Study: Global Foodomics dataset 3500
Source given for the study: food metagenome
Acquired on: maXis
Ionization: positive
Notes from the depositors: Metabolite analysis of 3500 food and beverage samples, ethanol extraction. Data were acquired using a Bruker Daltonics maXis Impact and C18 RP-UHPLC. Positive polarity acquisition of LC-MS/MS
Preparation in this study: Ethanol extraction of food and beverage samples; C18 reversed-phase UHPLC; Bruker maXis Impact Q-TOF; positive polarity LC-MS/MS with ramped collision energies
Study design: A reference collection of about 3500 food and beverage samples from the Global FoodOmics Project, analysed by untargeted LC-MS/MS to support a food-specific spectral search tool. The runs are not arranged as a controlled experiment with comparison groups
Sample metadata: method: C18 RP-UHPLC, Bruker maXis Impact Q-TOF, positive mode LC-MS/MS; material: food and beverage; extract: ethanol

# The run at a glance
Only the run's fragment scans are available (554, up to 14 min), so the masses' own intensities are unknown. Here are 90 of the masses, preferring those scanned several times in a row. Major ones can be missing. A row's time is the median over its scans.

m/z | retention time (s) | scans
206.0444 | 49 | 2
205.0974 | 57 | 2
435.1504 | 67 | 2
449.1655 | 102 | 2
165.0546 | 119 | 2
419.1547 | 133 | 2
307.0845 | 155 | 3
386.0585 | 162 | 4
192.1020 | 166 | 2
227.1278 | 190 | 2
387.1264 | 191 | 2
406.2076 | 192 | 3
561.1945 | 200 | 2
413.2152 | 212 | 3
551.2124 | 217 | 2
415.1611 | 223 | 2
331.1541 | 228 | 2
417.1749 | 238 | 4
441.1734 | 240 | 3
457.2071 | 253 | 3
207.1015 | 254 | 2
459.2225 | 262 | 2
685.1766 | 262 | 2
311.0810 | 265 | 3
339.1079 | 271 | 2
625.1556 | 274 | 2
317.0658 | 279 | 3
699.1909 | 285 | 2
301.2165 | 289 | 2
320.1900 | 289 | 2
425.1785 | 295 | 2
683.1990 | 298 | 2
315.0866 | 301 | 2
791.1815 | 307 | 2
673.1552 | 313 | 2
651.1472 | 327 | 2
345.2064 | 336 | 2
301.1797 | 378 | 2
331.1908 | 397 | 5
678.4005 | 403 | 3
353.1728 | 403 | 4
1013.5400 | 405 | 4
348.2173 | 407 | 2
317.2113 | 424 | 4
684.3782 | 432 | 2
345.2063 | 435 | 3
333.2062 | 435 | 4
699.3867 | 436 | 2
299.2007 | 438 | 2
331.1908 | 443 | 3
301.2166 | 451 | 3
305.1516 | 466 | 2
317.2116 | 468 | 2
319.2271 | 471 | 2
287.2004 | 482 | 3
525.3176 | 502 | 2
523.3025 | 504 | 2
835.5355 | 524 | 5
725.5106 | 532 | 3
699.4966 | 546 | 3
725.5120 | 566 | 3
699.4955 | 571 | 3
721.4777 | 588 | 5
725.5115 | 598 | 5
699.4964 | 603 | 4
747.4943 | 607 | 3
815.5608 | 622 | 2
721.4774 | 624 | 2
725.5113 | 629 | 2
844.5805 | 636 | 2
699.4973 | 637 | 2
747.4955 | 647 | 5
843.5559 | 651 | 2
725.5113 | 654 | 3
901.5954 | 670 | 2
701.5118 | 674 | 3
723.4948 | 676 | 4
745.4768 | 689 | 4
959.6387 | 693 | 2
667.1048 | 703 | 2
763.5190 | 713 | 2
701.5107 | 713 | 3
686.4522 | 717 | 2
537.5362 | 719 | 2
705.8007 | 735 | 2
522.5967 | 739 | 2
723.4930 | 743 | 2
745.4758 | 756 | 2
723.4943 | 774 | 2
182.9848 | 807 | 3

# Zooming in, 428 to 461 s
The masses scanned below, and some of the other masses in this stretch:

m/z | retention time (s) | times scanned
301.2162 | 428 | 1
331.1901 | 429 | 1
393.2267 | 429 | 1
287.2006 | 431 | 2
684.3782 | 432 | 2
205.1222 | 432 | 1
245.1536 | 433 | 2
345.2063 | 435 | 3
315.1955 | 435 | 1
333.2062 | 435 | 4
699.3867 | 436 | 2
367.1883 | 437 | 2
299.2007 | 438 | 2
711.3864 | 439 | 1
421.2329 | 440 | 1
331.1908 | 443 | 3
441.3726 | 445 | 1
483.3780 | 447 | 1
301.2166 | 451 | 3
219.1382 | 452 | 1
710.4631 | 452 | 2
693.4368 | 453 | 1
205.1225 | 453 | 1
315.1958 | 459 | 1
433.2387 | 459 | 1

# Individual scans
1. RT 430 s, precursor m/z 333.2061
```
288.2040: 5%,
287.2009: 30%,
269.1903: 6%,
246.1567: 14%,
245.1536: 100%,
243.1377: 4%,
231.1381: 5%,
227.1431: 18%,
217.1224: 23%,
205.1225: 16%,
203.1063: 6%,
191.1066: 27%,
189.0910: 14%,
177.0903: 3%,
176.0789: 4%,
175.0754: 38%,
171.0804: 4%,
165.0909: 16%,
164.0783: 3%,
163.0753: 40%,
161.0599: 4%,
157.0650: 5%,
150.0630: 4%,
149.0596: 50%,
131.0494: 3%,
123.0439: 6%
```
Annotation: Tentatively Carnosic acid, CC(C)c1cc2c(c(O)c1O)C1(C(=O)O)CCCC(C)(C)C1CC2 (C20H28O4, [M+H]+). Estimated probability 0.52. Class: Prenol lipids.
Annotated peaks: 123.0439: C7H7O2+; 149.0596: C9H9O2+ (C11H20O2 lost); 157.0650: C11H9O+ (C9H20O3 lost); 161.0599: C10H9O2+ (C10H20O2 lost); 163.0753: C10H11O2+ (C10H18O2 lost); 165.0909: C10H13O2+ (C10H16O2 lost); 175.0754: C11H11O2+ (C9H18O2 lost); 189.0910: C12H13O2+ (C8H16O2 lost); 191.1066: C12H15O2+ (C8H14O2 lost); 203.1063: C13H15O2+ (C7H14O2 lost); 205.1225: C13H17O2+ (C7H12O2 lost); 217.1224: C14H17O2+ (C6H12O2 lost); 227.1431: C16H19O+ (C4H10O3 lost); 231.1381: C15H19O2+ (C5H10O2 lost); 245.1536: C16H21O2+ (C4H8O2 lost); 269.1903: C19H25O+ (CH2O2 + H2O lost); 287.2009: C19H27O2+ (CH2O2 lost)
Structure candidates for C20H28O4 [M+H]+, most likely first: Carnosic acid, CC(C)c1cc2c(c(O)c1O)C1(C(=O)O)CCCC(C)(C)C1CC2 (52%); CC(C)c1cc(O)c2c(c1O)CCC1C(C)(C)CCCC21C(=O)O (9%); CC(C)c1cc2c(c(O)c1O)C1(OC=O)CCCC(C)(C)C1CC2 (9%); not listed (30%)

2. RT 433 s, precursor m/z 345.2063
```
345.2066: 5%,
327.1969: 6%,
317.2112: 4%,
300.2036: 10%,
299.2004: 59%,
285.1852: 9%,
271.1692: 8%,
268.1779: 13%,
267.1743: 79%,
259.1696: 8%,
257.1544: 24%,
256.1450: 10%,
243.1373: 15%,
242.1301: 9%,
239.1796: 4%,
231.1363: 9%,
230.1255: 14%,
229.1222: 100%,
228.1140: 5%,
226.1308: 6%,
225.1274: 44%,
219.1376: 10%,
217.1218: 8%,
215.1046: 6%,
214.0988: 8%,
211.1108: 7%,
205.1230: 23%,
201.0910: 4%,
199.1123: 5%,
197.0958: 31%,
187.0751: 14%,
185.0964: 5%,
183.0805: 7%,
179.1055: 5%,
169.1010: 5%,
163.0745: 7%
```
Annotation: Level 3: related to the [M+H]+ ion of carnosol, CC(C)c1cc2c(c(O)c1O)C13CCCC(C)(C)C1CC2OC3=O, with +CH2 (+14.0157 Da). That gives C21H28O4 ([M+H]+). Most simply one more CH2 (methylated form or homolog), position undetermined. Treat the relationship as a lead only.
Annotated peaks: 163.0745: C10H11O2+ (C11H18O2 lost); 169.1010: C13H13+ (C8H16O4 lost); 183.0805: C13H11O+ (C8H18O3 lost); 187.0751: C12H11O2+ (C9H18O2 lost); 197.0958: C14H13O+ (C7H16O3 lost); 199.1123: C14H15O+ (C7H14O3 lost); 201.0910: C13H13O2+ (C8H16O2 lost); 205.1230: C13H17O2+ (C8H12O2 lost); 211.1108: C15H15O+ (C6H14O3 lost); 217.1218: C14H17O2+ (C7H12O2 lost); 219.1376: C14H19O2+ (C7H10O2 lost); 225.1274: C16H17O+ (C5H12O3 lost); 229.1222: C15H17O2+ (C6H12O2 lost); 239.1796: C18H23+ (C3H6O4 lost); 243.1373: C16H19O2+ (C5H10O2 lost); 257.1544: C17H21O2+ (C4H8O2 lost); 259.1696: C17H23O2+ (C4H6O2 lost); 267.1743: C19H23O+ (C2H6O3 lost); 271.1692: C18H23O2+ (C3H6O2 lost); 285.1852: C19H25O2+ (C2H4O2 lost); 299.2004: C20H27O2+ (CH2O2 lost); 317.2112: C20H29O3+ (CO lost); 345.2066: C21H29O4+ (precursor)

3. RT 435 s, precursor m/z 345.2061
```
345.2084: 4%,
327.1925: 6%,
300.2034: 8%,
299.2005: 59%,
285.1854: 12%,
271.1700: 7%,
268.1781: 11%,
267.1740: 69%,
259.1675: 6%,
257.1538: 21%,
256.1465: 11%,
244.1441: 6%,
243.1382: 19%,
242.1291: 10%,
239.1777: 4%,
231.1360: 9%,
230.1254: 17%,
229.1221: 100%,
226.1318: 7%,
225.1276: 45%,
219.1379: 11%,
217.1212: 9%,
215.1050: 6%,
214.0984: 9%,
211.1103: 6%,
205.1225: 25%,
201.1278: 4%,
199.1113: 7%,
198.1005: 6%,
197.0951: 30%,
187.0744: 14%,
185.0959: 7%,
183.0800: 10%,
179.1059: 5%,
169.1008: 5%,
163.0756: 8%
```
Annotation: Level 3: related to the [M+H]+ ion of carnosol, CC(C)c1cc2c(c(O)c1O)C13CCCC(C)(C)C1CC2OC3=O, with +CH2 (+14.0157 Da). Ion C21H29O4+, neutral C21H28O4. Reads as one more CH2 (methylated form or homolog). The scaffold is a hypothesis.
Annotated peaks: 163.0756: C10H11O2+ (C11H18O2 lost); 169.1008: C13H13+ (C8H16O4 lost); 179.1059: C11H15O2+ (C10H14O2 lost); 183.0800: C13H11O+ (C8H18O3 lost); 187.0744: C12H11O2+ (C9H18O2 lost); 199.1113: C14H15O+ (C7H14O3 lost); 201.1278: C14H17O+ (C7H12O3 lost); 205.1225: C13H17O2+ (C8H12O2 lost); 219.1379: C14H19O2+ (C7H10O2 lost); 225.1276: C16H17O+ (C5H12O3 lost); 229.1221: C15H17O2+ (C6H12O2 lost); 243.1382: C16H19O2+ (C5H10O2 lost); 256.1465: C17H20O2+•; 257.1538: C17H21O2+ (C4H8O2 lost); 267.1740: C19H23O+ (C2H6O3 lost); 271.1700: C18H23O2+ (C3H6O2 lost); 285.1854: C19H25O2+ (C2H4O2 lost); 299.2005: C20H27O2+ (CH2O2 lost); 345.2084: C21H29O4+ (precursor)

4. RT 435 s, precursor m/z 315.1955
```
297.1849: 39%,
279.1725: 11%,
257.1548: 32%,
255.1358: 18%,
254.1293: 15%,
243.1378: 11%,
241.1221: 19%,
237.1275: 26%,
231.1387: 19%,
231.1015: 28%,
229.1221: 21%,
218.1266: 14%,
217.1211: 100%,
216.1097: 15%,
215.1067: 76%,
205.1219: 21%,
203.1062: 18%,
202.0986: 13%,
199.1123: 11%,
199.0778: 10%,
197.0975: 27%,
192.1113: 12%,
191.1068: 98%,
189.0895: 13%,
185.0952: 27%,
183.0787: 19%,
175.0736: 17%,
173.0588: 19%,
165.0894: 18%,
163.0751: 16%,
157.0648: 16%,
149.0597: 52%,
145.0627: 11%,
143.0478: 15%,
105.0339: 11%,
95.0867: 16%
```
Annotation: Ion formula C20H27O3+; adduct and structure open. Estimated probability 1.00.
Annotated peaks: 105.0339: C7H5O+; 149.0597: C9H9O2+ (C11H18O lost); 157.0648: C11H9O+ (C9H18O2 lost); 163.0751: C10H11O2+ (C10H16O lost); 173.0588: C11H9O2+ (C9H18O lost); 185.0952: C13H13O+ (C7H14O2 lost); 191.1068: C12H15O2+ (C8H12O lost); 199.1123: C14H15O+ (C6H12O2 lost); 202.0986: C13H14O2+•; 203.1062: C13H15O2+ (C7H12O lost); 205.1219: C13H17O2+ (C7H10O lost); 215.1067: C14H15O2+ (C6H12O lost); 229.1221: C15H17O2+ (C5H10O lost); 231.1015: C14H15O3+ (C6H12 lost); 231.1387: C15H19O2+ (C5H8O lost); 237.1275: C17H17O+; 241.1221: C16H17O2+ (C4H10O lost); 243.1378: C16H19O2+ (C4H8O lost); 254.1293: C17H18O2+•; 297.1849: C20H25O2+ (H2O lost)

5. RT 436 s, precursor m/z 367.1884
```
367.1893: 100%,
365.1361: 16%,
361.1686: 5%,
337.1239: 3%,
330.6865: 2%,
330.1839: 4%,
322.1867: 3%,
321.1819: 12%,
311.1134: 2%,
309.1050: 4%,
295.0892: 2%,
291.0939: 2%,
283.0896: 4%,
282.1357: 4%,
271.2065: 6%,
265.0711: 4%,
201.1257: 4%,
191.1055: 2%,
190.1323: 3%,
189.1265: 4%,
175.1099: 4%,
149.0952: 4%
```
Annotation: Appears at about the same time as scan 2, and together they fit one molecule, C21H28O4, as [M+H]+ there and [M+Na]+ here. That would make the ion C21H28NaO4+.

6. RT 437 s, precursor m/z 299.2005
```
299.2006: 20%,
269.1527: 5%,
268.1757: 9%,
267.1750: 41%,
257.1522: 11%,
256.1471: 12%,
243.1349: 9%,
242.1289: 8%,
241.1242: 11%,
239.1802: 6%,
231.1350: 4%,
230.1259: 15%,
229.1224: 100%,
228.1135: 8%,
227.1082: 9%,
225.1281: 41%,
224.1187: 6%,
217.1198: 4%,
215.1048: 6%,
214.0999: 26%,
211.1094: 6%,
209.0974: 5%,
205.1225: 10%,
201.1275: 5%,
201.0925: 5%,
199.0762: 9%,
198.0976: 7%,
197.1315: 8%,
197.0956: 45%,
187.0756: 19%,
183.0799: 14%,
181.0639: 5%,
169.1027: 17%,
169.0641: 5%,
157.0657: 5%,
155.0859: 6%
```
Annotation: Ion formula C20H27O2+; adduct and structure open. Estimated probability 0.99.
Annotated peaks: 155.0859: C12H11+ (C8H16O2 lost); 157.0657: C11H9O+ (C9H18O lost); 169.0641: C12H9O+ (C8H18O lost); 183.0799: C13H11O+ (C7H16O lost); 187.0756: C12H11O2+ (C8H16 lost); 197.0956: C14H13O+ (C6H14O lost); 199.0762: C13H11O2+ (C7H16 lost); 201.1275: C14H17O+ (C6H10O lost); 205.1225: C13H17O2+ (C7H10 lost); 214.0999: C14H14O2+•; 225.1281: C16H17O+ (C4H10O lost); 229.1224: C15H17O2+ (C5H10 lost); 239.1802: C18H23+ (C2H4O2 lost); 267.1750: C19H23O+ (CH4O lost); 269.1527: C18H21O2+ (C2H6 lost); 299.2006: C20H27O2+ (precursor)
Structure candidates for C20H26O2 [M+H]+, most likely first: COc1c(C(C)C)cc2c(c1O)C1=C(CC2)C(C)(C)CC=C1 (in silico) (6%); CC(C)c1c(O)ccc2c1C(=O)C=C1C(C)(C)CCCC12C (4%); not listed (90%)

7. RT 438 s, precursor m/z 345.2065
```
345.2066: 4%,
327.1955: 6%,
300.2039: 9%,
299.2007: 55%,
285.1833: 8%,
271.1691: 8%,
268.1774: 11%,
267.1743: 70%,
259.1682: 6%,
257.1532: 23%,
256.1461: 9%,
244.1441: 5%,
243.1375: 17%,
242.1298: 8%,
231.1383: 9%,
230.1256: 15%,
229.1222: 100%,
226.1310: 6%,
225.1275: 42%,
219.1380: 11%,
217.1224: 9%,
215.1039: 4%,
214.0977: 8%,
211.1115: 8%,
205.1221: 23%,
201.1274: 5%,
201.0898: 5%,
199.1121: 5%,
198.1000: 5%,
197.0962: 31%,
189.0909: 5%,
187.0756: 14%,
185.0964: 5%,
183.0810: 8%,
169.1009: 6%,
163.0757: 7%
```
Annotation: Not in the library, but it fragments like carnosol (CC(C)c1cc2c(c(O)c1O)C13CCCC(C)(C)C1CC2OC3=O) offset by +14.0157 = +CH2. So [M+H]+ of C21H28O4. Reads as one more CH2 (methylated form or homolog). The formula is firmer than the structure.
Annotated peaks: 163.0757: C10H11O2+ (C11H18O2 lost); 169.1009: C13H13+ (C8H16O4 lost); 183.0810: C13H11O+ (C8H18O3 lost); 187.0756: C12H11O2+ (C9H18O2 lost); 189.0909: C12H13O2+ (C9H16O2 lost); 197.0962: C14H13O+ (C7H16O3 lost); 199.1121: C14H15O+ (C7H14O3 lost); 201.1274: C14H17O+ (C7H12O3 lost); 205.1221: C13H17O2+ (C8H12O2 lost); 211.1115: C15H15O+ (C6H14O3 lost); 217.1224: C14H17O2+ (C7H12O2 lost); 219.1380: C14H19O2+ (C7H10O2 lost); 225.1275: C16H17O+ (C5H12O3 lost); 229.1222: C15H17O2+ (C6H12O2 lost); 231.1383: C15H19O2+ (C6H10O2 lost); 243.1375: C16H19O2+ (C5H10O2 lost); 257.1532: C17H21O2+ (C4H8O2 lost); 267.1743: C19H23O+ (C2H6O3 lost); 271.1691: C18H23O2+ (C3H6O2 lost); 299.2007: C20H27O2+ (CH2O2 lost); 327.1955: C21H27O3+ (H2O lost); 345.2066: C21H29O4+ (precursor)

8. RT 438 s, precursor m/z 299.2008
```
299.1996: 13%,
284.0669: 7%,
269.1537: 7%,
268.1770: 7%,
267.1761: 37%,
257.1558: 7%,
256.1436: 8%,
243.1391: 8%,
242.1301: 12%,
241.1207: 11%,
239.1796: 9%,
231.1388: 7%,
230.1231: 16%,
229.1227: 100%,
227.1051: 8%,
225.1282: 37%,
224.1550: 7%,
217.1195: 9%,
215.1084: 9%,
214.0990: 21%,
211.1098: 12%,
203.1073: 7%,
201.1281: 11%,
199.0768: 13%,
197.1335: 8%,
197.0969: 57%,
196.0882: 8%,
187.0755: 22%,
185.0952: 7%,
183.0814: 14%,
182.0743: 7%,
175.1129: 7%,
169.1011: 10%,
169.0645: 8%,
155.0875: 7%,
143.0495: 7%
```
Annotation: Ion formula C20H27O2+; adduct and structure open. Estimated probability 0.99.
Annotated peaks: 143.0495: C10H7O+ (C10H20O lost); 169.0645: C12H9O+ (C8H18O lost); 169.1011: C13H13+ (C7H14O2 lost); 183.0814: C13H11O+ (C7H16O lost); 185.0952: C13H13O+ (C7H14O lost); 187.0755: C12H11O2+ (C8H16 lost); 197.0969: C14H13O+ (C6H14O lost); 201.1281: C14H17O+ (C6H10O lost); 203.1073: C13H15O2+ (C7H12 lost); 214.0990: C14H14O2+•; 225.1282: C16H17O+ (C4H10O lost); 229.1227: C15H17O2+ (C5H10 lost); 231.1388: C15H19O2+ (C5H8 lost); 239.1796: C18H23+ (C2H4O2 lost); 242.1301: C16H18O2+•; 269.1537: C18H21O2+ (C2H6 lost); 299.1996: C20H27O2+ (precursor)
Structure candidates for C20H26O2 [M+H]+, most likely first: COc1c(C(C)C)cc2c(c1O)C1=C(CC2)C(C)(C)CC=C1 (in silico) (6%); CC(C)c1c(O)ccc2c1C(=O)C=C1C(C)(C)CCCC12C (4%); not listed (90%)

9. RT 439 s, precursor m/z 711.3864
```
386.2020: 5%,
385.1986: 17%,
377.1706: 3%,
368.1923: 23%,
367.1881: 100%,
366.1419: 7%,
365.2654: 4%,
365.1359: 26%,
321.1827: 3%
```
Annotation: Appears at about the same time as scan 2, and the two masses fit one molecule, C21H28O4, as [M+H]+ there and [2M+Na]+ here. The ion is then C42H56NaO8+.
Annotated peaks: 365.1359: C20H22NaO5+; 365.2654: C20H38NaO4+; 367.1881: C21H28NaO4+; 385.1986: C21H30NaO5+

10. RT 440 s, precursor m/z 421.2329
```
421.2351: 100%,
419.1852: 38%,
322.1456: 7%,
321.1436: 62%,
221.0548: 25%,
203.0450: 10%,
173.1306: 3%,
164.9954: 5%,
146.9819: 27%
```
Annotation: Ion C18H39NaO7P+, likely [M+Na]+ of C18H39O7P; structure open. Estimated probability 0.96. Class: Organic phosphoric acids and derivatives.
Annotated peaks: 146.9819: C2H5NaO4P+; 203.0450: C6H13NaO4P+; 221.0548: C6H15NaO5P+; 321.1436: C12H27NaO6P+ (C6H12O lost); 421.2351: C18H39NaO7P+ (precursor)
Structure candidates for C18H39O7P [M+Na]+, most likely first: Tri(butoxyethyl)phosphate, CCCCOCCOP(=O)(OCCOCCCC)OCCOCCCC (17%); not listed (83%)

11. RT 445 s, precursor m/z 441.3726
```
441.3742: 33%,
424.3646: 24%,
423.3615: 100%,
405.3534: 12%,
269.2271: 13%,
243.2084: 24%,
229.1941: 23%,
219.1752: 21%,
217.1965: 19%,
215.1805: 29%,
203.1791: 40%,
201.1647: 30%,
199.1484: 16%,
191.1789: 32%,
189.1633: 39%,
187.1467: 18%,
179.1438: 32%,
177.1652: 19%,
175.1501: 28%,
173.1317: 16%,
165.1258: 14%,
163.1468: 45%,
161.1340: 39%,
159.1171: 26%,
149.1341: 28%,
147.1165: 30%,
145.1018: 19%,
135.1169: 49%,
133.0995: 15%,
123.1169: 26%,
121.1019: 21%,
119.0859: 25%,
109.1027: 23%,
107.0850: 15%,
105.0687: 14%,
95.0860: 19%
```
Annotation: Ion formula C30H49O2+; adduct and structure open. Estimated probability 1.00. Class: Prenol lipids.
Annotated peaks: 95.0860: C7H11+; 107.0850: C8H11+; 119.0859: C9H11+; 121.1019: C9H13+; 123.1169: C9H15+; 135.1169: C10H15+; 145.1018: C11H13+; 147.1165: C11H15+; 159.1171: C12H15+; 173.1317: C13H17+; 179.1438: C12H19O+; 189.1633: C14H21+; 191.1789: C14H23+; 199.1484: C15H19+; 201.1647: C15H21+; 203.1791: C15H23+; 219.1752: C15H23O+; 269.2271: C20H29+ (C10H20O2 lost); 423.3615: C30H47O+ (H2O lost); 441.3742: C30H49O2+ (precursor)

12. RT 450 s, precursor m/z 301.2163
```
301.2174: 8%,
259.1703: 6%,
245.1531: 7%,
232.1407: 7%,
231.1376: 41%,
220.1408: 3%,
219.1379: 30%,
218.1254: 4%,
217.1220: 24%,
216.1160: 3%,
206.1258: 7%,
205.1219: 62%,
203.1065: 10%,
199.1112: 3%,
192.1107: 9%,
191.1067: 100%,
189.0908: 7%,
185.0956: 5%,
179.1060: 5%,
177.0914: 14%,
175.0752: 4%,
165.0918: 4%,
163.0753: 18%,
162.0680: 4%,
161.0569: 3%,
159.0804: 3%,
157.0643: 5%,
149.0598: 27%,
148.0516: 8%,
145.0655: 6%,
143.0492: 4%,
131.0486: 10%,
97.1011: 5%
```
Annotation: Ion formula C20H29O2+; adduct and structure open. Estimated probability 1.00. Class: Prenol lipids.
Annotated peaks: 97.1011: C7H13+; 131.0486: C9H7O+ (C11H22O lost); 143.0492: C10H7O+ (C10H22O lost); 145.0655: C10H9O+ (C10H20O lost); 149.0598: C9H9O2+ (C11H20 lost); 157.0643: C11H9O+ (C9H20O lost); 163.0753: C10H11O2+ (C10H18 lost); 165.0918: C10H13O2+ (C10H16 lost); 175.0752: C11H11O2+ (C9H18 lost); 177.0914: C11H13O2+ (C9H16 lost); 179.1060: C11H15O2+ (C9H14 lost); 185.0956: C13H13O+ (C7H16O lost); 189.0908: C12H13O2+ (C8H16 lost); 191.1067: C12H15O2+ (C8H14 lost); 203.1065: C13H15O2+ (C7H14 lost); 205.1219: C13H17O2+ (C7H12 lost); 217.1220: C14H17O2+ (C6H12 lost); 219.1379: C14H19O2+ (C6H10 lost); 231.1376: C15H19O2+ (C5H10 lost); 245.1531: C16H21O2+ (C4H8 lost); 259.1703: C17H23O2+ (C3H6 lost); 301.2174: C20H29O2+ (precursor)

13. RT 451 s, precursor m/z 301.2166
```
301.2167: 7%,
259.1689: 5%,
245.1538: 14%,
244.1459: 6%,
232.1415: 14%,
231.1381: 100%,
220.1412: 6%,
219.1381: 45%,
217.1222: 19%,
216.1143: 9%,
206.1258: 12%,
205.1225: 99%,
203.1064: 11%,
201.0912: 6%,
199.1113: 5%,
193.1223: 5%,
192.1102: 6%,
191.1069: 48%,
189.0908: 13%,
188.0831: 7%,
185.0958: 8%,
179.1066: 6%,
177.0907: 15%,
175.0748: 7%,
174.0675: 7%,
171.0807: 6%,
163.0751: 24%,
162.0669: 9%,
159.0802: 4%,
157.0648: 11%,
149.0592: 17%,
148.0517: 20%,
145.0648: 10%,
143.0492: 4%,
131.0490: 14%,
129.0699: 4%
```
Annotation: Ion formula C20H29O2+; adduct and structure open. Estimated probability 1.00.
Annotated peaks: 131.0490: C9H7O+ (C11H22O lost); 143.0492: C10H7O+ (C10H22O lost); 145.0648: C10H9O+ (C10H20O lost); 148.0517: C9H8O2+•; 149.0592: C9H9O2+ (C11H20 lost); 157.0648: C11H9O+ (C9H20O lost); 159.0802: C11H11O+ (C9H18O lost); 163.0751: C10H11O2+ (C10H18 lost); 171.0807: C12H11O+ (C8H18O lost); 175.0748: C11H11O2+ (C9H18 lost); 177.0907: C11H13O2+ (C9H16 lost); 179.1066: C11H15O2+ (C9H14 lost); 185.0958: C13H13O+ (C7H16O lost); 189.0908: C12H13O2+ (C8H16 lost); 191.1069: C12H15O2+ (C8H14 lost); 193.1223: C12H17O2+ (C8H12 lost); 199.1113: C14H15O+ (C6H14O lost); 201.0912: C13H13O2+ (C7H16 lost); 203.1064: C13H15O2+ (C7H14 lost); 205.1225: C13H17O2+ (C7H12 lost); 217.1222: C14H17O2+ (C6H12 lost); 219.1381: C14H19O2+ (C6H10 lost); 231.1381: C15H19O2+ (C5H10 lost); 245.1538: C16H21O2+ (C4H8 lost); 259.1689: C17H23O2+ (C3H6 lost); 301.2167: C20H29O2+ (precursor)

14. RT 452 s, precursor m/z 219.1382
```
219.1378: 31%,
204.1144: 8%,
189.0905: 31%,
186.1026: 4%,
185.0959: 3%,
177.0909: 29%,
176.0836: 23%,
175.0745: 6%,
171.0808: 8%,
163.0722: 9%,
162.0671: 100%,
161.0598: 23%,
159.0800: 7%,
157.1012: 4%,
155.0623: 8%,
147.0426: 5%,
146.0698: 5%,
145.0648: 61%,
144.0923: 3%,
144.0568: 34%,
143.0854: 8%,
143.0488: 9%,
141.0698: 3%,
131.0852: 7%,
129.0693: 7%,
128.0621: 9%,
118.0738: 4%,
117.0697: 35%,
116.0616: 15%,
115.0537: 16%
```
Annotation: Ion formula C14H19O2+; adduct and structure open. Estimated probability 0.99.
Annotated peaks: 115.0537: C9H7+ (C5H12O2 lost); 116.0616: C9H8+•; 117.0697: C9H9+ (C5H10O2 lost); 129.0693: C10H9+ (C4H10O2 lost); 131.0852: C10H11+ (C4H8O2 lost); 143.0854: C11H11+ (C3H8O2 lost); 144.0568: C10H8O+•; 145.0648: C10H9O+ (C4H10O lost); 157.1012: C12H13+ (C2H6O2 lost); 159.0800: C11H11O+ (C3H8O lost); 161.0598: C10H9O2+ (C4H10 lost); 162.0671: C10H10O2+•; 171.0808: C12H11O+; 175.0745: C11H11O2+ (C3H8 lost); 176.0836: C11H12O2+•; 177.0909: C11H13O2+ (C3H6 lost); 189.0905: C12H13O2+ (C2H6 lost); 219.1378: C14H19O2+ (precursor)

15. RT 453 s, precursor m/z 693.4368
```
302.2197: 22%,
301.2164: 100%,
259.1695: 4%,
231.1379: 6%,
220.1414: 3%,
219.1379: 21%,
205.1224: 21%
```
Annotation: Ion formula C42H61O8+; adduct and structure open. Estimated probability 0.97.
Annotated peaks: 205.1224: C13H17O2+; 219.1379: C14H19O2+; 231.1379: C15H19O2+; 259.1695: C17H23O2+; 301.2164: C20H29O2+
Structure candidates for C21H30O4 [2M+H]+, most likely first: COc1c(C(C)C)cc2c(c1O)C1(C(=O)O)CCCC(C)(C)C1CC2 (23%); COc1c(O)c(C(C)C)cc2c1C1(C(=O)O)CCCC(C)(C)C1CC2 (18%); 12-Hydroxy-11-methoxy-8,11,13-abietatrien-20-oic acid, CCCc1cc2c(c(OC)c1O)C1(C(=O)O)CCCC(C)(C)C1CC2 (16%); COC(=O)C12CCCC(C)(C)C1CCc1cc(C(C)C)c(O)c(O)c12 (8%); COc1c(C(C)C)cc2c(c1O)C1(C)CCCC(C)(C(=O)O)C1CC2 (3%); not listed (32%)

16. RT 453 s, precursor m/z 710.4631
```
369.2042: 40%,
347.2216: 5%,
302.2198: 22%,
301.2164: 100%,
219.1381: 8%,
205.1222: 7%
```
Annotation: Ion formula C42H64NO8+; adduct and structure open. Another ion of the same compound would help confirm this. Estimated probability 0.92.
Annotated peaks: 205.1222: C13H17O2+; 219.1381: C14H19O2+; 301.2164: C20H29O2+; 347.2216: C21H31O4+

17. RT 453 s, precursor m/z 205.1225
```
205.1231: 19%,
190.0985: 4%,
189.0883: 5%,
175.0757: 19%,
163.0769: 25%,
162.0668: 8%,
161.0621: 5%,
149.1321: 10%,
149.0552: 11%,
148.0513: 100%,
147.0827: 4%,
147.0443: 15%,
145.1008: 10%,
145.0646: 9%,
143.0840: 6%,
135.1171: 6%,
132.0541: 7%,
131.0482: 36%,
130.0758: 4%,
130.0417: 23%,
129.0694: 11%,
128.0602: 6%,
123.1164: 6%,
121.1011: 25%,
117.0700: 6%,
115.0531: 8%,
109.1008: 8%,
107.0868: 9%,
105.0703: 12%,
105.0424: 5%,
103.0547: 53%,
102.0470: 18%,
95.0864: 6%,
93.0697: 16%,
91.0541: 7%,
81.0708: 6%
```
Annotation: Ion formula C13H17O2+; adduct and structure open. Estimated probability 0.99.
Annotated peaks: 81.0708: C6H9+ (C7H8O2 lost); 91.0541: C7H7+ (C6H10O2 lost); 93.0697: C7H9+ (C6H8O2 lost); 95.0864: C7H11+ (C6H6O2 lost); 102.0470: C8H6+•; 103.0547: C8H7+ (C5H10O2 lost); 105.0703: C8H9+ (C5H8O2 lost); 109.1008: C8H13+ (C5H4O2 lost); 117.0700: C9H9+ (C4H8O2 lost); 121.1011: C9H13+ (C4H4O2 lost); 123.1164: C9H15+ (C4H2O2 lost); 129.0694: C10H9+ (C3H8O2 lost); 130.0417: C9H6O+•; 131.0482: C9H7O+ (C4H10O lost); 135.1171: C10H15+ (C3H2O2 lost); 145.0646: C10H9O+ (C3H8O lost); 145.1008: C11H13+ (C2H4O2 lost); 147.0443: C9H7O2+ (C4H10 lost); 148.0513: C9H8O2+•; 149.1321: C11H17+ (C2O2 lost); 175.0757: C11H11O2+ (C2H6 lost); 205.1231: C13H17O2+ (precursor)

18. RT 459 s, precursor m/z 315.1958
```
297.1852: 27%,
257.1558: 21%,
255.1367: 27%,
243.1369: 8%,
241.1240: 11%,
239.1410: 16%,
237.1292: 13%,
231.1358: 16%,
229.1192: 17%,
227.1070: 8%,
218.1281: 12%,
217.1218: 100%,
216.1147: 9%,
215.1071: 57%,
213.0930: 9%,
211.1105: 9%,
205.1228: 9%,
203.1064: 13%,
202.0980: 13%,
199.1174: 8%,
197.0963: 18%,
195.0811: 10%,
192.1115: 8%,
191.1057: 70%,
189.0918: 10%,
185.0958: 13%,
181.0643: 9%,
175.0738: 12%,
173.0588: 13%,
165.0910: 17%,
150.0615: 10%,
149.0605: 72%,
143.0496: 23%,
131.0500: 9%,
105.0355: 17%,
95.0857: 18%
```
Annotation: Ion formula C20H27O3+; adduct and structure open. Estimated probability 1.00.
Annotated peaks: 95.0857: C7H11+; 131.0500: C9H7O+ (C11H20O2 lost); 143.0496: C10H7O+ (C10H20O2 lost); 149.0605: C9H9O2+ (C11H18O lost); 165.0910: C10H13O2+ (C10H14O lost); 173.0588: C11H9O2+ (C9H18O lost); 185.0958: C13H13O+ (C7H14O2 lost); 189.0918: C12H13O2+ (C8H14O lost); 191.1057: C12H15O2+ (C8H12O lost); 197.0963: C14H13O+ (C6H14O2 lost); 202.0980: C13H14O2+•; 203.1064: C13H15O2+ (C7H12O lost); 205.1228: C13H17O2+ (C7H10O lost); 215.1071: C14H15O2+ (C6H12O lost); 217.1218: C14H17O2+ (C6H10O lost); 227.1070: C15H15O2+ (C5H12O lost); 297.1852: C20H25O2+ (H2O lost)

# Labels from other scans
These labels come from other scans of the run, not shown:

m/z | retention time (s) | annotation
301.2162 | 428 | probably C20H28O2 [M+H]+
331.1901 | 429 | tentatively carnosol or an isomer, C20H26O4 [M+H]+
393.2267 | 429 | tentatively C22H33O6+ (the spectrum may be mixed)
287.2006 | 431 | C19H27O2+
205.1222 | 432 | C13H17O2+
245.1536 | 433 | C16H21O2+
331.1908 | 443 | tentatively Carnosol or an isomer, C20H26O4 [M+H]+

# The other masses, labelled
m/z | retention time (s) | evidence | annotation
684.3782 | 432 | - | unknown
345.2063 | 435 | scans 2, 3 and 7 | probably C21H28O4 [M+H]+
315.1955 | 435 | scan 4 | C20H27O3+
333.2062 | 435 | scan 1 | tentatively Carnosic acid, C20H28O4 [M+H]+
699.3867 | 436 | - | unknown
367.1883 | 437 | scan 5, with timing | probably [M+Na]+ of the molecule that gives 345.2063 (C21H28O4)
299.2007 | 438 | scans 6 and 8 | C20H27O2+
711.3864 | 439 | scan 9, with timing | probably [2M+Na]+ of the molecule that gives 345.2063 (C21H28O4)
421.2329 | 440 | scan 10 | probably C18H39O7P [M+Na]+
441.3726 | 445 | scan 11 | C30H49O2+
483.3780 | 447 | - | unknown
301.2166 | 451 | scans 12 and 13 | C20H29O2+
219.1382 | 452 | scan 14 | C14H19O2+
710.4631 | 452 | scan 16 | probably C42H64NO8+
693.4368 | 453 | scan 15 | C42H61O8+
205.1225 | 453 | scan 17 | C13H17O2+
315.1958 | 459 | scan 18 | C20H27O3+
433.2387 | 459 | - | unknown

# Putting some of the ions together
- At 435 s, 3 masses probably come from one molecule, C21H28O4: 345.2063 [M+H]+, 367.1883 [M+Na]+ and 711.3864 [2M+Na]+.